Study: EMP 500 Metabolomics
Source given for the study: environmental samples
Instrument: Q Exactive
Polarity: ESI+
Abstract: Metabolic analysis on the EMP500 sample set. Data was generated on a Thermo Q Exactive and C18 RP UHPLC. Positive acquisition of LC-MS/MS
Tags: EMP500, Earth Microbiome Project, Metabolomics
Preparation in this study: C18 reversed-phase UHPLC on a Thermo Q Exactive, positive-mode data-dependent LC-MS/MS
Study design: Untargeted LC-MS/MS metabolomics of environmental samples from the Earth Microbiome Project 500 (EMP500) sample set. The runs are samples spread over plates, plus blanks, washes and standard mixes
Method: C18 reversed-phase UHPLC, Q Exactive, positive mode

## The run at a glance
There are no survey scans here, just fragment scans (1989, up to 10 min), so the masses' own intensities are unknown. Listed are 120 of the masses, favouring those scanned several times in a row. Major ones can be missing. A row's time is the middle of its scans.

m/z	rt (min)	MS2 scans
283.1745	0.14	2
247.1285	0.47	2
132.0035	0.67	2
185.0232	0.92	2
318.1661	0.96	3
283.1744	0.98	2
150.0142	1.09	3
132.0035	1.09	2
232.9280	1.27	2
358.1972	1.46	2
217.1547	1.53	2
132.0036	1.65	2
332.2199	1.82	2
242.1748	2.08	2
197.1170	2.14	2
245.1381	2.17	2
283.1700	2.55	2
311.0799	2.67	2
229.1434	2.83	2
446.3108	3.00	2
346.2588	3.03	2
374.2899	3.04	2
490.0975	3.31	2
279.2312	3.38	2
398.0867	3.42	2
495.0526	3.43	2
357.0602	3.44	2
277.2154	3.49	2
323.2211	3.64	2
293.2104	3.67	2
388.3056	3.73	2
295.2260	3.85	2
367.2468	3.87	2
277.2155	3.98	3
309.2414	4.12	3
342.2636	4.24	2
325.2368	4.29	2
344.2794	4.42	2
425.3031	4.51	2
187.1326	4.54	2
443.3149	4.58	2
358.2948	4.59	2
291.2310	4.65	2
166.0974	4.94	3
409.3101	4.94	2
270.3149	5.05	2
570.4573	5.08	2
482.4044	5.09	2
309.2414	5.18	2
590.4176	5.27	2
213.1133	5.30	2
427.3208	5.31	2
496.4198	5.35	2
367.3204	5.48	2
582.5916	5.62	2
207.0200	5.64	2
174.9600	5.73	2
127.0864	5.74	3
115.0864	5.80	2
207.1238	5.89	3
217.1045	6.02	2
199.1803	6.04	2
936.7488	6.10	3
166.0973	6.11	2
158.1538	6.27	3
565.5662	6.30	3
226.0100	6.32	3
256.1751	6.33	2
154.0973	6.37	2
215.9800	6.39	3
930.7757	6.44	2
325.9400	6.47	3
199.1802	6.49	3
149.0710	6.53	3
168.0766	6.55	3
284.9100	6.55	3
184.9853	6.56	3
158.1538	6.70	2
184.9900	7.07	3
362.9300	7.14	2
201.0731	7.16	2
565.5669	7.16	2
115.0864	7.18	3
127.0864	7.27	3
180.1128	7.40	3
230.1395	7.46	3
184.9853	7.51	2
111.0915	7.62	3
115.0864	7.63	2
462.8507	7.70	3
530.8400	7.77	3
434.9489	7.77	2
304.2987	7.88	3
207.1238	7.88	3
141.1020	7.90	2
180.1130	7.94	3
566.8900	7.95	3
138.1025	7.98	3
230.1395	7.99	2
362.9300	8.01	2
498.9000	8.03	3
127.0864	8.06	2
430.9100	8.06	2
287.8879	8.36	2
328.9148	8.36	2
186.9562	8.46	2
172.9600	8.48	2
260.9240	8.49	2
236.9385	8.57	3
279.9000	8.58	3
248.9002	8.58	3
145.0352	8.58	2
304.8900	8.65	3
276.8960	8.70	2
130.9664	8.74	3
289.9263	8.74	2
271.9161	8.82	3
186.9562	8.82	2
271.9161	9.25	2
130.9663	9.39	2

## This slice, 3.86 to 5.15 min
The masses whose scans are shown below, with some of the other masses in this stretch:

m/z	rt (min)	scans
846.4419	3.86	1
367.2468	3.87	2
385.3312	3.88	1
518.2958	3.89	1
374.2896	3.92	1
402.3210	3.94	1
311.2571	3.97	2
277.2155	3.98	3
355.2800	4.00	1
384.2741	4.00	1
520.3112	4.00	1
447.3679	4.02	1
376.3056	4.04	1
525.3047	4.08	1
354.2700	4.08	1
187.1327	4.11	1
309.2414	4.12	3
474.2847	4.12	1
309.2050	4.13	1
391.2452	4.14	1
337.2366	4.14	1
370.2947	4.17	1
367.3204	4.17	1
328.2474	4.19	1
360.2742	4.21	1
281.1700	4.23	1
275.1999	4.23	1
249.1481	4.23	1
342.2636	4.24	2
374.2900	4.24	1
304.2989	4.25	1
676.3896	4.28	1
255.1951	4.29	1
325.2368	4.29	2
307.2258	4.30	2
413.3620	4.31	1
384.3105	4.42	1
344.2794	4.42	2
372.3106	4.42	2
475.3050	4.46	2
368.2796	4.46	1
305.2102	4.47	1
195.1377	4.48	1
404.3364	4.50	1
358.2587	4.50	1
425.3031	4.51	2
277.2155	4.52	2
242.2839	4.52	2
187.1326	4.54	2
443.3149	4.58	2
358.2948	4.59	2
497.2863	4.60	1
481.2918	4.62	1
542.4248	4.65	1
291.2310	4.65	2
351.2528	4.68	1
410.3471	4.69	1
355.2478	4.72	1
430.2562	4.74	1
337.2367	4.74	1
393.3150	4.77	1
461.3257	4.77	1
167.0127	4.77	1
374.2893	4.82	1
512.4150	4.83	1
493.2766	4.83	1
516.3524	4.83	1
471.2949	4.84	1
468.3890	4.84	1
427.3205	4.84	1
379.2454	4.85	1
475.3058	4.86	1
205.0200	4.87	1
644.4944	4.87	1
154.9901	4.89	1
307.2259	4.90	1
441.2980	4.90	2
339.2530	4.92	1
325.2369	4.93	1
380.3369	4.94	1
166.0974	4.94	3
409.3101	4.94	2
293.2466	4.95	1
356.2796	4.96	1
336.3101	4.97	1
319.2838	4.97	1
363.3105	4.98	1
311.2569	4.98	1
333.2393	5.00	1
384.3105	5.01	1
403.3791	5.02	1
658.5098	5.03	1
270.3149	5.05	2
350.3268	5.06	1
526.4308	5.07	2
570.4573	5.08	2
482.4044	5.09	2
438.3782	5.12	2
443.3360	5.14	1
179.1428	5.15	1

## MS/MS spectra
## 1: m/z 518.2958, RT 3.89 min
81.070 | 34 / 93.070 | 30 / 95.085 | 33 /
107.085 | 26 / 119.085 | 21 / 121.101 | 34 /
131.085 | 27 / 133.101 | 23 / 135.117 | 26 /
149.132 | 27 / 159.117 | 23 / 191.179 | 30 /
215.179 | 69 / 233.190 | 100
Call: Ranked ion formulas (unconfirmed): C25H44NO10+, score 0.78. The first would be C25H40O10 as [M+NH4]+. Assuming C25H44NO10+: assigned ions: 233.190 C16H25O+, 215.179 C16H23+, 191.179 C14H23+, 159.117 C12H15+, 149.132 C11H17+, 135.117 C10H15+, 133.101 C10H13+, 131.085 C10H11+, 121.101 C9H13+, 119.085 C9H11+, 107.085 C8H11+, 95.085 C7H11+, 93.070 C7H9+, 81.070 C6H9+. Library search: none.

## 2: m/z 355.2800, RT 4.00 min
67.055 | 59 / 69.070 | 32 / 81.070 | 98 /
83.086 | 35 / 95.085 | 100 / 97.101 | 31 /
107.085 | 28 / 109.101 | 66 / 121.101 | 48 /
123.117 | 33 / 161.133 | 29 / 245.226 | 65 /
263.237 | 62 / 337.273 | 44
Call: Small ions: 123.117 C9H15+, 121.101 C9H13+, 109.101 C8H13+, 107.085 C8H11+, 97.101 C7H13+, 95.085 C7H11+, 83.086 C6H11+, 81.070 C6H9+, 69.070 C5H9+, 67.055 C5H7+. No formula scored well. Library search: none. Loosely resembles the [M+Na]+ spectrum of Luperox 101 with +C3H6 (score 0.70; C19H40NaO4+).

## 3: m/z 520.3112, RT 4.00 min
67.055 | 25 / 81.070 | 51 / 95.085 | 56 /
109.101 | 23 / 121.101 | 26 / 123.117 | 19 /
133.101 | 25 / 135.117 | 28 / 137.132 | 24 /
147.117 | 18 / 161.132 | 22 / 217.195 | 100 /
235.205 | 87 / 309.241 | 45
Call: Tentative composition C29H46NO5S+. A better scan would help confirm this. (p = 0.64).
Peak assignments:
67.055 = C5H7+
81.070 = C6H9+
95.085 = C7H11+
109.101 = C8H13+
121.101 = C9H13+
123.117 = C9H15+
133.101 = C10H13+
135.117 = C10H15+
137.132 = C10H17+
147.117 = C11H15+
161.132 = C12H17+
217.195 = C16H25+
235.205 = C16H27O+
309.241 = C19H33O3+

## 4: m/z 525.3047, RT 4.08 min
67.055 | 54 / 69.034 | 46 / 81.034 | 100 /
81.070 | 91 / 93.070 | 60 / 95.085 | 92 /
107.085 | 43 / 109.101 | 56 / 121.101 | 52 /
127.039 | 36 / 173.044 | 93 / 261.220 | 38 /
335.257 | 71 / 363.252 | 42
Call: Precursor loses C6H10O5 to 363.252. Ranked ion formulas (unconfirmed): C28H45O9+, score 0.80. Assuming C28H45O9+: assigned product ions: 363.252 C22H35O4+, 335.257 C21H35O3+, 261.220 C18H29O+, 173.044 C7H9O5+, 127.039 C6H7O3+, 121.101 C9H13+, 109.101 C8H13+, 107.085 C8H11+, 95.085 C7H11+, 93.070 C7H9+, 81.070 C6H9+, 81.034 C5H5O+, 69.034 C4H5O+, 67.055 C5H7+. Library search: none.

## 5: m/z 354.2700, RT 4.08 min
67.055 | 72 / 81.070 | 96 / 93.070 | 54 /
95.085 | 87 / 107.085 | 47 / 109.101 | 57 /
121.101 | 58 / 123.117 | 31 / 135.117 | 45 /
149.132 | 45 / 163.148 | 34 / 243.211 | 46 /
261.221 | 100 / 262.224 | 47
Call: Composition C21H37O4+; not identified further. The selected precursor is its M+1 isotope peak. (p = 0.96)

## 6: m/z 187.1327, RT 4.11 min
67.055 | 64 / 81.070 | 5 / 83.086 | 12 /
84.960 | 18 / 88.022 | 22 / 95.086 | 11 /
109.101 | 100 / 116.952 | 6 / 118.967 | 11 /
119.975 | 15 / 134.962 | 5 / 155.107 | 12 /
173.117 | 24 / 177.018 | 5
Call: C10H19O3+; most likely C10H18O3 as [M+H]+. No structure assigned. (p = 0.85).
Peak assignments:
67.055 = C5H7+
81.070 = C6H9+
83.086 = C6H11+
95.086 = C7H11+ (loss of C3H8O3)
109.101 = C8H13+ (loss of C2H6O3)
155.107 = C9H15O2+ (loss of CH4O)
173.117 = C9H17O3+ (loss of CH2)
Chance of each structure for C10H18O3 [M+H]+:
0.06 Methyl 9-oxononanoate, COC(=O)CCCCCCCC=O
0.04 methyl 2-formyloctanoate, CCCCCCC(C=O)C(=O)OC
0.90 not listed

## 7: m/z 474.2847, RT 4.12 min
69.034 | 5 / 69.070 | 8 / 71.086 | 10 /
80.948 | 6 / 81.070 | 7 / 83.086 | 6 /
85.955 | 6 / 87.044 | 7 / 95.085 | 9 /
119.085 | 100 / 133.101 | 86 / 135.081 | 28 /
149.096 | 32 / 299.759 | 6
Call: Tentative composition C27H40NO6+. (p = 0.81).
Peak assignments:
69.034 = C4H5O+
69.070 = C5H9+
71.086 = C5H11+
81.070 = C6H9+
83.086 = C6H11+
87.044 = C4H7O2+
95.085 = C7H11+
119.085 = C9H11+
133.101 = C10H13+
135.081 = C9H11O+
149.096 = C10H13O+

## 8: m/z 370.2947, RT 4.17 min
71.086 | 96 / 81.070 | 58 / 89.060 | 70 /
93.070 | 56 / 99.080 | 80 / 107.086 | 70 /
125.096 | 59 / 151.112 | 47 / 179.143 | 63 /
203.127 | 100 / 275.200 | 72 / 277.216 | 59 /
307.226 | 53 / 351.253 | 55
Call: C21H40NO4+; most likely C21H36O4 as [M+NH4]+. No structure assigned. (p = 0.84).
Peak assignments:
71.086 = C5H11+
81.070 = C6H9+
93.070 = C7H9+
99.080 = C6H11O+
107.086 = C8H11+
125.096 = C8H13O+
151.112 = C10H15O+
179.143 = C12H19O+
203.127 = C10H19O4+
275.200 = C18H27O2+
277.216 = C18H29O2+
307.226 = C19H31O3+

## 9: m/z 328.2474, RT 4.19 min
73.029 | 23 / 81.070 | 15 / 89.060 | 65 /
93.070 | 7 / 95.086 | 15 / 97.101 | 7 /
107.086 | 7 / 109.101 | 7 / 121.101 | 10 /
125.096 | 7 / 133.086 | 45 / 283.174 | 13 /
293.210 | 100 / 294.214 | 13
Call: C18H34NO4+; most likely C18H30O4 as [M+NH4]+. No structure assigned. A better scan would help confirm this. (p = 0.85).
Peak assignments:
73.029 = C3H5O2+
81.070 = C6H9+
93.070 = C7H9+
95.086 = C7H11+
97.101 = C7H13+
107.086 = C8H11+
109.101 = C8H13+
121.101 = C9H13+
125.096 = C8H13O+
293.210 = C18H29O3+ (loss of H2O + NH3)

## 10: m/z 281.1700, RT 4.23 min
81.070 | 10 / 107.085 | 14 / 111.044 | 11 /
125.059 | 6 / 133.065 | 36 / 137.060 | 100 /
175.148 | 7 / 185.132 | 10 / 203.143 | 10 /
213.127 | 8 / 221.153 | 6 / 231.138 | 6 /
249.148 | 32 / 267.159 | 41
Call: Small ions: 107.085 C8H11+, 81.070 C6H9+. No formula scored well. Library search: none.

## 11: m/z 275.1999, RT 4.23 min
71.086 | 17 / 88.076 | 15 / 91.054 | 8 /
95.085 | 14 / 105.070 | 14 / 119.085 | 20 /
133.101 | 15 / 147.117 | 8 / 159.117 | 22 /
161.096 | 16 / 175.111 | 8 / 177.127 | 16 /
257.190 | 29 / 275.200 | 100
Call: Precursor loses H2O to 257.190. Small ions: 159.117 C12H15+, 147.117 C11H15+, 133.101 C10H13+, 119.085 C9H11+, 105.070 C8H9+, 95.085 C7H11+, 91.054 C7H7+, 71.086 C5H11+. No formula scored well. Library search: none.

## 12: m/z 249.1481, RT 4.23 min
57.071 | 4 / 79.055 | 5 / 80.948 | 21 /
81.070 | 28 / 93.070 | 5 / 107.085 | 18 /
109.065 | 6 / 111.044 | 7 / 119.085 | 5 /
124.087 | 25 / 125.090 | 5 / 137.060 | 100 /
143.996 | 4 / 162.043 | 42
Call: C15H21O3+; most likely C15H20O3 as [M+H]+. No structure assigned. (p = 0.86).
Peak assignments:
57.071 = C4H9+
79.055 = C6H7+
81.070 = C6H9+
93.070 = C7H9+
107.085 = C8H11+
109.065 = C7H9O+
111.044 = C6H7O2+
119.085 = C9H11+
137.060 = C8H9O2+
Chance of each structure for C15H20O3 [M+H]+:
0.18 Atractylenolide III, C=C1CCCC2(C)CC3(O)OC(=O)C(C)=C3CC12
0.82 not listed

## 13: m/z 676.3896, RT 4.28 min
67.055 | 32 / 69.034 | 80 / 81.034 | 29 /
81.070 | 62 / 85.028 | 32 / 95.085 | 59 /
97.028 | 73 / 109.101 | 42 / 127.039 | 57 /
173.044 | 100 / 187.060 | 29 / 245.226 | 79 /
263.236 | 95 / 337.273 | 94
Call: Tentative composition C33H58NO13+. (p = 0.63).
Peak assignments:
67.055 = C5H7+
69.034 = C4H5O+
81.034 = C5H5O+
81.070 = C6H9+
85.028 = C4H5O2+
95.085 = C7H11+
97.028 = C5H5O2+
109.101 = C8H13+
127.039 = C6H7O3+
173.044 = C7H9O5+
187.060 = C8H11O5+
245.226 = C18H29+
263.236 = C18H31O+
337.273 = C21H37O3+

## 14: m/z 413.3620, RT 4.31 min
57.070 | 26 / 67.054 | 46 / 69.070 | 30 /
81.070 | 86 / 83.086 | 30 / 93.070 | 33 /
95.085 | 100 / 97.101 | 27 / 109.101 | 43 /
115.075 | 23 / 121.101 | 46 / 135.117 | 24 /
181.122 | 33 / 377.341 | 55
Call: Tentative composition C25H49O4+. Another ion of the same compound would help confirm this. (p = 0.72).
Peak assignments:
57.070 = C4H9+
67.054 = C5H7+
69.070 = C5H9+
81.070 = C6H9+
83.086 = C6H11+
93.070 = C7H9+
95.085 = C7H11+
97.101 = C7H13+
109.101 = C8H13+
115.075 = C6H11O2+
121.101 = C9H13+
135.117 = C10H15+
181.122 = C11H17O2+
377.341 = C25H45O2+ (loss of 2 H2O)

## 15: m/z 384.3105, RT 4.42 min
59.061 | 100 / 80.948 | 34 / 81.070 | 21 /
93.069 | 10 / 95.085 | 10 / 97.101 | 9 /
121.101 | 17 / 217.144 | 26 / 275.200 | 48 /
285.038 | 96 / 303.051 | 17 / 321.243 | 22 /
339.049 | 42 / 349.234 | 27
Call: Composition C22H42NO4+; not identified further. A better scan would help confirm this. Much of the strong signal is not assigned to this ion.

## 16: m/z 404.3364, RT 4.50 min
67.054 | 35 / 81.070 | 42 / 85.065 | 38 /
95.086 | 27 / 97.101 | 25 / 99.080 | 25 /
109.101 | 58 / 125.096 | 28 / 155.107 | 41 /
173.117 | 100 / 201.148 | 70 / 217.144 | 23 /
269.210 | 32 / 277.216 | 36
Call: C22H46NO5+; most likely C22H42O5 as [M+NH4]+. No structure assigned. (p = 0.89).
Peak assignments:
67.054 = C5H7+
81.070 = C6H9+
85.065 = C5H9O+
95.086 = C7H11+
97.101 = C7H13+
99.080 = C6H11O+
109.101 = C8H13+
125.096 = C8H13O+
155.107 = C9H15O2+
173.117 = C9H17O3+
201.148 = C11H21O3+
217.144 = C11H21O4+

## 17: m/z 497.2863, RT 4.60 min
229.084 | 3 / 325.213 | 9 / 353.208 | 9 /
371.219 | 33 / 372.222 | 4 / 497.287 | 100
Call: C28H42NaO6+; most likely C28H42O6 as [M+Na]+. No structure assigned. (p = 0.85). Class: Prenol lipids.
Peak assignments:
229.084 = C12H14NaO3+
325.213 = C20H30NaO2+
353.208 = C21H30NaO3+
371.219 = C21H32NaO4+
497.287 = precursor

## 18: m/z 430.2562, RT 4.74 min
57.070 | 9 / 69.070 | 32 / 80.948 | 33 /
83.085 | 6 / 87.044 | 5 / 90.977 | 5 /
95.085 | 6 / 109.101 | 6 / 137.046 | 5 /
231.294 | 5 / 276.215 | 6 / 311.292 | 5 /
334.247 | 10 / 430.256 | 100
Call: Small ions: 109.101 C8H13+, 95.085 C7H11+, 87.044 C4H7O2+, 83.085 C6H11+, 69.070 C5H9+, 57.070 C4H9+. No formula scored well. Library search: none.

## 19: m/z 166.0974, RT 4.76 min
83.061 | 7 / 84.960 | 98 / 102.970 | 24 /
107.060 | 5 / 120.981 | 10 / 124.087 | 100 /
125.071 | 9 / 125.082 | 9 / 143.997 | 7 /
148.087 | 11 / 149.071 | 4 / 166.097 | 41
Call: Tentative composition C8H12N3O+.

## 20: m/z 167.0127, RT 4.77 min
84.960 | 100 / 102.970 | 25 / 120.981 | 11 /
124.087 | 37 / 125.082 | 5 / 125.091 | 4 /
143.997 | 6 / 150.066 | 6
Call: Likely calcium adduct ion: CaC5H7N2O2+. (p = 0.89)

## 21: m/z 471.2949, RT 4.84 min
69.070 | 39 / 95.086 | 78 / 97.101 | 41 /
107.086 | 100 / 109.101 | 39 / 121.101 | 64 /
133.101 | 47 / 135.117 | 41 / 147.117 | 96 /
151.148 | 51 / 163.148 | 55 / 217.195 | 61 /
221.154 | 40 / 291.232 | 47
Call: C25H43O8+; most likely C25H42O8 as [M+H]+. No structure assigned. (p = 0.82).
Peak assignments:
69.070 = C5H9+
95.086 = C7H11+
97.101 = C7H13+
107.086 = C8H11+
109.101 = C8H13+
121.101 = C9H13+
133.101 = C10H13+
135.117 = C10H15+
147.117 = C11H15+
151.148 = C11H19+
163.148 = C12H19+
217.195 = C16H25+
221.154 = C14H21O2+
291.232 = C19H31O2+

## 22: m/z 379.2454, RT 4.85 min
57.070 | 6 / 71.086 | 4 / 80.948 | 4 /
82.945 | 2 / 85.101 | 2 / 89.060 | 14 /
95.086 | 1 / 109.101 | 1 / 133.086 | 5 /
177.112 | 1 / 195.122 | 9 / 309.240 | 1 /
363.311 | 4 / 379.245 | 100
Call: Tentative composition C20H36NaO5+. Another ion of the same compound would help confirm this. (p = 0.73).
Peak assignments:
57.070 = C4H9+
71.086 = C5H11+
85.101 = C6H13+
95.086 = C7H11+
109.101 = C8H13+
195.122 = C8H19O5+
309.240 = C17H34NaO3+ (loss of C3H2O2)
379.245 = precursor

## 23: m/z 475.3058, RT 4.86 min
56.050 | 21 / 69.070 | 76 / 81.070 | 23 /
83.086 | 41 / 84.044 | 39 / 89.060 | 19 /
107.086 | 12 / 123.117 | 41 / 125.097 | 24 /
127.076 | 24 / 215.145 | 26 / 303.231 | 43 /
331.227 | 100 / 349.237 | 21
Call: Tentative composition C28H43O6+. (p = 0.63).
Peak assignments:
69.070 = C5H9+
81.070 = C6H9+
83.086 = C6H11+
107.086 = C8H11+
123.117 = C9H15+
125.097 = C8H13O+
127.076 = C7H11O2+
303.231 = C20H31O2+
331.227 = C21H31O3+
349.237 = C21H33O4+

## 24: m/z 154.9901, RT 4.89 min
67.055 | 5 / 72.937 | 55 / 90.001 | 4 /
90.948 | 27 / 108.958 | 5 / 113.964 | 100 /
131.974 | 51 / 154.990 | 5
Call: Likely inorganic or metal-containing ion. (p = 0.80)

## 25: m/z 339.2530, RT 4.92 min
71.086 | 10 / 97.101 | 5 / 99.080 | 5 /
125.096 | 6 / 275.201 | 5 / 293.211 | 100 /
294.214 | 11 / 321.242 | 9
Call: A weak lead: FA 18:3;O2 ethyl ester, C20H34O4, [M+H]+. (p = 0.57).
Peak assignments:
71.086 = C5H11+
97.101 = C7H13+
99.080 = C6H11O+
125.096 = C8H13O+
275.201 = C18H27O2+
293.211 = C18H29O3+ (loss of C2H6O)
321.242 = C20H33O3+ (loss of H2O)

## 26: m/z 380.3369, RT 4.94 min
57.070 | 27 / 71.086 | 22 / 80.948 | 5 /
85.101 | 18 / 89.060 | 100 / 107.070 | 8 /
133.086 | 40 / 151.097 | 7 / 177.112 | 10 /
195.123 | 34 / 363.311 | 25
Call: Likely 3,6,9,12-Tetraoxatetracosan-1-ol, CCCCCCCCCCCCOCCOCCOCCOCCO or a close isomer (C20H42O5, [M+NH4]+). (p = 0.80). Class: Organooxygen compounds.
Peak assignments:
57.070 = C4H9+
71.086 = C5H11+
85.101 = C6H13+
107.070 = C4H11O3+
151.097 = C6H15O4+
195.123 = C8H19O5+
363.311 = C20H43O5+ (loss of NH3)

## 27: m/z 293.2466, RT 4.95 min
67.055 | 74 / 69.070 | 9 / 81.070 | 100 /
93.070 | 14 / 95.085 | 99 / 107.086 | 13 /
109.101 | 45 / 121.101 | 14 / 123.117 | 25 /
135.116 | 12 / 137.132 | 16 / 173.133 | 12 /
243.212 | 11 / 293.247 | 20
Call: A weak lead: FA 18:3 methyl ester, C19H32O2, [M+H]+. (p = 0.59).
Peak assignments:
67.055 = C5H7+
69.070 = C5H9+
81.070 = C6H9+
93.070 = C7H9+
95.085 = C7H11+
107.086 = C8H11+
109.101 = C8H13+
121.101 = C9H13+
123.117 = C9H15+
135.116 = C10H15+
137.132 = C10H17+
243.212 = C18H27+
293.247 = precursor

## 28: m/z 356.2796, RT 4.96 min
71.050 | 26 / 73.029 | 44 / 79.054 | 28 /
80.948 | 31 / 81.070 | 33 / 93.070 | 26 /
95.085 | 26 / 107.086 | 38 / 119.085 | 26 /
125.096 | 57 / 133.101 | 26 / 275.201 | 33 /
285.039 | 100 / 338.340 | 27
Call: Elutes with scan 25, and together they fit one molecule, C20H34O4, as [M+H]+ there and [M+NH4]+ here. That would make the ion C20H38NO4+.
Peak assignments:
71.050 = C4H7O+
73.029 = C3H5O2+
79.054 = C6H7+
81.070 = C6H9+
93.070 = C7H9+
95.085 = C7H11+
107.086 = C8H11+
119.085 = C9H11+
125.096 = C8H13O+
133.101 = C10H13+
275.201 = C18H27O2+

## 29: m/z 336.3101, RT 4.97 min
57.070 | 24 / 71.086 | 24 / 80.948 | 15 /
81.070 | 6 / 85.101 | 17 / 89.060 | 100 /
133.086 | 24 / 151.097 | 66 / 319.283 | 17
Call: Likely Triethylene Glycol Monododecyl Ether, CCCCCCCCCCCCOCCOCCOCCO or a close isomer (C18H38O4, [M+NH4]+). (p = 0.79). Class: Organooxygen compounds.
Peak assignments:
57.070 = C4H9+
71.086 = C5H11+
81.070 = C6H9+
85.101 = C6H13+
151.097 = C6H15O4+
319.283 = C18H39O4+ (loss of NH3)

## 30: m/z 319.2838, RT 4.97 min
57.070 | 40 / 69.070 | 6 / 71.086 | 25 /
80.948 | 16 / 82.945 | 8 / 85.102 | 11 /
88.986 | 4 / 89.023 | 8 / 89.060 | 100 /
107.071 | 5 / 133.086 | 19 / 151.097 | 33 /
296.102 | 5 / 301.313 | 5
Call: Elutes with scan 29, and together they fit one molecule, C18H38O4, as [M+NH4]+ there and [M+H]+ here. [M+H]+ of Triethylene Glycol Monododecyl Ether (C18H38O4); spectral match. CCCCCCCCCCCCOCCOCCOCCO Chain isomers are possible.
Peak assignments:
57.070 = C4H9+
71.086 = C5H11+
85.102 = C6H13+
107.071 = C4H11O3+
151.097 = C6H15O4+

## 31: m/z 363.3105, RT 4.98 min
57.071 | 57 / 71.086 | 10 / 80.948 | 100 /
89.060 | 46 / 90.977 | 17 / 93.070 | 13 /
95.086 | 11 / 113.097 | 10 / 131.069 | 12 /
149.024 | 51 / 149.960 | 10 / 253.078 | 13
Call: Appears at about the same time as scan 26, and the two masses fit one molecule, C20H42O5, as [M+NH4]+ there and [M+H]+ here. The ion is then C20H43O5+.

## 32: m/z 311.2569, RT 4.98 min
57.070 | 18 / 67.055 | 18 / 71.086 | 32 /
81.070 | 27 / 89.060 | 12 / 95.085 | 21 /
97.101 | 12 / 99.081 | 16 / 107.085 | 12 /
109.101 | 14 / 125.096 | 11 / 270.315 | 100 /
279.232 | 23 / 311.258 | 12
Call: Composition C19H35O3+; not identified further. (p = 1.00).
Peak assignments:
57.070 = C4H9+
67.055 = C5H7+
71.086 = C5H11+
81.070 = C6H9+
95.085 = C7H11+
97.101 = C7H13+
99.081 = C6H11O+
107.085 = C8H11+
109.101 = C8H13+
125.096 = C8H13O+
279.232 = C18H31O2+ (loss of CH4O)
311.258 = precursor

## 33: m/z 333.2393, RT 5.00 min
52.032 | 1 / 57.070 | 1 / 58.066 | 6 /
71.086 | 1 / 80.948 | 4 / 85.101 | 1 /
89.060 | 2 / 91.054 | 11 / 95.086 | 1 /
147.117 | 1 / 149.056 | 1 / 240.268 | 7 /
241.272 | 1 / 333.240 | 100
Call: Tentative composition C19H34NaO3+.

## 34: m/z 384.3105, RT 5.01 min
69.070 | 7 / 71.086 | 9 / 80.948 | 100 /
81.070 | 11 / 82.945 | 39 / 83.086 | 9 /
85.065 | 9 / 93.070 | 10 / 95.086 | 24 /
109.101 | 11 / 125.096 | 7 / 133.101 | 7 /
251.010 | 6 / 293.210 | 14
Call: C22H42NO4+; most likely C22H38O4 as [M+NH4]+. No structure assigned. Much of the strong signal is not assigned to this ion.

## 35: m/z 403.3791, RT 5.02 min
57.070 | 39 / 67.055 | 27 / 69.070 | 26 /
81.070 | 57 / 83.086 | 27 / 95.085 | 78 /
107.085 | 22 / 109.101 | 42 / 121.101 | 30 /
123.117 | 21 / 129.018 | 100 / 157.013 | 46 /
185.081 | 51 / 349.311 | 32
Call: Small ions: 123.117 C9H15+, 121.101 C9H13+, 109.101 C8H13+, 107.085 C8H11+, 95.085 C7H11+, 83.086 C6H11+, 81.070 C6H9+, 69.070 C5H9+, 67.055 C5H7+, 57.070 C4H9+. No formula scored well. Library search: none.

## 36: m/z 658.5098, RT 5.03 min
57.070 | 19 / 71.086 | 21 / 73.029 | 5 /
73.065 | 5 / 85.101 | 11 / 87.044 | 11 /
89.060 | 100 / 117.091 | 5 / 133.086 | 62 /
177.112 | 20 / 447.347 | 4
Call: [M+NH4]+ of C33H68O11; a weak lead is C13-Alcohol-10-ethoxylate, CCCCCCCCCCCCCOCCOCCOCCOCCOCCOCCOCCOCCOCCOCCO or something close to it. (p = 0.52). Class: Organooxygen compounds.
Peak assignments:
57.070 = C4H9+
71.086 = C5H11+
73.029 = C3H5O2+
73.065 = C4H9O+
85.101 = C6H13+
87.044 = C4H7O2+
89.060 = C4H9O2+
117.091 = C6H13O2+
133.086 = C6H13O3+
177.112 = C8H17O4+
Chance of each structure for C33H68O11 [M+NH4]+:
0.38 C13-Alcohol-10-ethoxylate, CCCCCCCCCCCCCOCCOCCOCCOCCOCCOCCOCCOCCOCCOCCO
0.04 CC(C)CCCCCCCCCCOCCOCCOCCOCCOCCOCCOCCOCCOCCOCCO
0.58 not listed

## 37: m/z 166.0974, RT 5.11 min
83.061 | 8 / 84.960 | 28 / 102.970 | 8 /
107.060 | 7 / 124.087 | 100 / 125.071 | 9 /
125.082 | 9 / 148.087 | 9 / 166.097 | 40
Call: C8H12N3O+; most likely C8H11N3O as [M+H]+. No structure assigned. (p = 0.87).
Peak assignments:
83.061 = C4H7N2+ (loss of C4H5NO)
107.060 = C6H7N2+ (loss of C2H5NO)
124.087 = C6H10N3+ (loss of C2H2O)
125.071 = C6H9N2O+ (loss of C2H3N)
148.087 = C8H10N3+ (loss of H2O)
166.097 = precursor
Chance of each structure for C8H11N3O [M+H]+:
0.08 N-(2,4-diaminophenyl)acetamide, CC(=O)Nc1ccc(N)cc1N
0.05 CC(=O)Nc1cnc(C)nc1C (in silico)
0.03 N-(2,5-dimethylpyrimidin-4-yl)acetamide, CC(=O)Nc1nc(C)ncc1C (in silico)
0.84 not listed

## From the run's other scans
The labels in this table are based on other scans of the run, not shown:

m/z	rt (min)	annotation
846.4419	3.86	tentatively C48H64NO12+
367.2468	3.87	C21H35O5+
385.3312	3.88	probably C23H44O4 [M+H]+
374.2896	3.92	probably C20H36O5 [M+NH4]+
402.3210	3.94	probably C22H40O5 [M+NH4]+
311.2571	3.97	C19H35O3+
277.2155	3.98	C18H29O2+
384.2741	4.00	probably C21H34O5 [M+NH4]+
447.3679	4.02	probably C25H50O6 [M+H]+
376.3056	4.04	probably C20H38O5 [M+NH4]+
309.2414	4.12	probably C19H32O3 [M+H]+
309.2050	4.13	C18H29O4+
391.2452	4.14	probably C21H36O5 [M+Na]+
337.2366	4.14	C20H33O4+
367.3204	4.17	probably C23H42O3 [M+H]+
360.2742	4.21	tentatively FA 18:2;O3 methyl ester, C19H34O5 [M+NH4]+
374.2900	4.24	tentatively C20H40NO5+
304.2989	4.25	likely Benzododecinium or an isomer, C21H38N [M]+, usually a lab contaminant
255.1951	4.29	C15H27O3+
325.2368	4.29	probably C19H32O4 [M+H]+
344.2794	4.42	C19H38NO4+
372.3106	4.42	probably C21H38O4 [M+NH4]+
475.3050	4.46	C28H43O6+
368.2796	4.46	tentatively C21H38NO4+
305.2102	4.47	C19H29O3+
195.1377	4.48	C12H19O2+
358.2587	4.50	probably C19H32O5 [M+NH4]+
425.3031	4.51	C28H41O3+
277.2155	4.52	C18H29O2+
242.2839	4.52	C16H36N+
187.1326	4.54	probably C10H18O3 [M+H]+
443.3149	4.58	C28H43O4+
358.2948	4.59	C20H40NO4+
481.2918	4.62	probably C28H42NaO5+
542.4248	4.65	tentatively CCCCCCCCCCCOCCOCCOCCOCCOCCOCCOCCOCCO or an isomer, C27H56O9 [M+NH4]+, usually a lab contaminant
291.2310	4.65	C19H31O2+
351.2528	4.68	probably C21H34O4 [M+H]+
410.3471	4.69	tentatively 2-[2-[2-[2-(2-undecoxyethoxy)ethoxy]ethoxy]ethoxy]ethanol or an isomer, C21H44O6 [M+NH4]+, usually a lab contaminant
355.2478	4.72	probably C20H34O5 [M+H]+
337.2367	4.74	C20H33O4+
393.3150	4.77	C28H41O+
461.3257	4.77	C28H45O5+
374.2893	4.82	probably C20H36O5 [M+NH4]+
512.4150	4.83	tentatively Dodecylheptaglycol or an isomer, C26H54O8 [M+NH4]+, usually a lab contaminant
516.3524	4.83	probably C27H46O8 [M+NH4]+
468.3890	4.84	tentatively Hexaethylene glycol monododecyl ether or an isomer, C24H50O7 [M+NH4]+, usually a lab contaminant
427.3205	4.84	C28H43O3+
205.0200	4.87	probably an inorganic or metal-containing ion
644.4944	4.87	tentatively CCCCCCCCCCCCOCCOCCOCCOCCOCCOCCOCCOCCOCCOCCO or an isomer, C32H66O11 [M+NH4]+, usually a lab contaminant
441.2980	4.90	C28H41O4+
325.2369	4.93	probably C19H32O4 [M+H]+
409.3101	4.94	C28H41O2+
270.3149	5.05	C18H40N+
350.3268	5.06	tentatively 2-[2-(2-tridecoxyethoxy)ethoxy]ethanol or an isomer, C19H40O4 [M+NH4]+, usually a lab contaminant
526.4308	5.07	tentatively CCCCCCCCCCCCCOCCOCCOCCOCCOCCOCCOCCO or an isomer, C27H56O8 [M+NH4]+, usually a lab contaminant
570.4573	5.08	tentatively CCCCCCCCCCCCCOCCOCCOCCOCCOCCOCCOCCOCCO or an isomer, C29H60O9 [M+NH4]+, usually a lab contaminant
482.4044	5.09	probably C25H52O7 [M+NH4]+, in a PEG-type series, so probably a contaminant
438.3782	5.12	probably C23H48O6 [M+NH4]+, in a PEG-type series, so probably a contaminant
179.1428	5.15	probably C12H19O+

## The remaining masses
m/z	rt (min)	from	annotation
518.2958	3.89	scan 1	unlabelled
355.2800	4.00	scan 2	unlabelled
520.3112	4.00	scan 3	tentatively C29H46NO5S+
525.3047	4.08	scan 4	unlabelled
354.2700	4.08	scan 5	perhaps an isotope peak of C21H37O4+
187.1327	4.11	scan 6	probably C10H18O3 [M+H]+
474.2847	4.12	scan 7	tentatively C27H40NO6+
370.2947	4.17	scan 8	probably C21H36O4 [M+NH4]+
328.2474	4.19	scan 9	probably C18H30O4 [M+NH4]+
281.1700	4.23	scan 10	unlabelled
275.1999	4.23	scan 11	unlabelled
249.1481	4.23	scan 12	probably C15H20O3 [M+H]+
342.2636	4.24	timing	probably [M+NH4]+ of the molecule that gives 325.2368 (C19H32O4)
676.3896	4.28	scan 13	tentatively C33H58NO13+
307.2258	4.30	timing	probably [M+H-H2O]+ of the molecule that gives 325.2368 (C19H32O4)
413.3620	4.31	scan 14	tentatively C25H49O4+
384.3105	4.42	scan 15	probably C22H42NO4+ (the spectrum may be mixed)
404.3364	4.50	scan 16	probably C22H42O5 [M+NH4]+
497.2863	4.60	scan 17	probably C28H42O6 [M+Na]+
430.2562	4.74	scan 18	unlabelled
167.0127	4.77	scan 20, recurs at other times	probably a calcium adduct ion (perhaps background, or a peak's tail)
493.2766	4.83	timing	probably [M+Na]+ of the molecule that gives 471.2949 (C25H42O8)
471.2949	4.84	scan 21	probably C25H42O8 [M+H]+
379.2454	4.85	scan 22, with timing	probably [M+Na]+ of the molecule that gives 374.2893 (C20H36O5)
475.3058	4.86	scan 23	tentatively C28H43O6+
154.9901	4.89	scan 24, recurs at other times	probably an inorganic or metal-containing ion (perhaps background, or a peak's tail)
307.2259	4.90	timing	probably [M+H-H2O]+ of the molecule that gives 325.2369 (C19H32O4)
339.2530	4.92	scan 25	tentatively FA 18:3;O2 ethyl ester, C20H34O4 [M+H]+
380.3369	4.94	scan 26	likely 3,6,9,12-Tetraoxatetracosan-1-ol or an isomer, C20H42O5 [M+NH4]+, usually a lab contaminant
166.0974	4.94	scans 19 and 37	probably C8H11N3O [M+H]+
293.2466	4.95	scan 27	tentatively FA 18:3 methyl ester, C19H32O2 [M+H]+
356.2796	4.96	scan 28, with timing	probably [M+NH4]+ of the molecule that gives 339.2530 (tentatively FA 18:3;O2 ethyl ester)
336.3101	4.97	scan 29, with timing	probably [M+NH4]+ of the molecule that gives 319.2838 (putatively Triethylene Glycol Monododecyl Ether or an isomer), usually a lab contaminant
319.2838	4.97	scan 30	putatively Triethylene Glycol Monododecyl Ether or an isomer, C18H38O4 [M+H]+, usually a lab contaminant
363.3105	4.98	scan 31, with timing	probably [M+H]+ of the molecule that gives 380.3369 (likely 3,6,9,12-Tetraoxatetracosan-1-ol or an isomer), usually a lab contaminant
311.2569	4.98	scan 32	C19H35O3+
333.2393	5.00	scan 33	tentatively C19H34NaO3+
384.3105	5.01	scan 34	probably C22H38O4 [M+NH4]+ (the spectrum may be mixed)
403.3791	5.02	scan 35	unlabelled
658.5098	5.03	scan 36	tentatively C13-Alcohol-10-ethoxylate or an isomer, C33H68O11 [M+NH4]+, usually a lab contaminant
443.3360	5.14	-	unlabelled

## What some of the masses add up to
- At 4.29 min, 3 masses probably come from one molecule, C19H32O4: 325.2368 [M+H]+, 342.2636 [M+NH4]+ and 307.2258 [M+H-H2O]+.
- At 4.82 min, 2 masses probably come from one molecule, C20H36O5: 374.2893 [M+NH4]+ and 379.2454 [M+Na]+.
- At 4.84 min, 2 masses probably come from one molecule, C25H42O8: 471.2949 [M+H]+ and 493.2766 [M+Na]+.
- At 4.92 min, 2 masses probably come from one molecule, tentatively FA 18:3;O2 ethyl ester (C20H34O4): 339.2530 [M+H]+ and 356.2796 [M+NH4]+.
- At 4.93 min, 2 masses probably come from one molecule, C19H32O4: 325.2369 [M+H]+ and 307.2259 [M+H-H2O]+.
- At 4.94 min, 2 masses probably come from one molecule, likely 3,6,9,12-Tetraoxatetracosan-1-ol or an isomer (C20H42O5), usually a lab contaminant: 380.3369 [M+NH4]+ and 363.3105 [M+H]+.
- At 4.97 min, 2 masses probably come from one molecule, putatively Triethylene Glycol Monododecyl Ether or an isomer (C18H38O4), usually a lab contaminant: 319.2838 [M+H]+ and 336.3101 [M+NH4]+.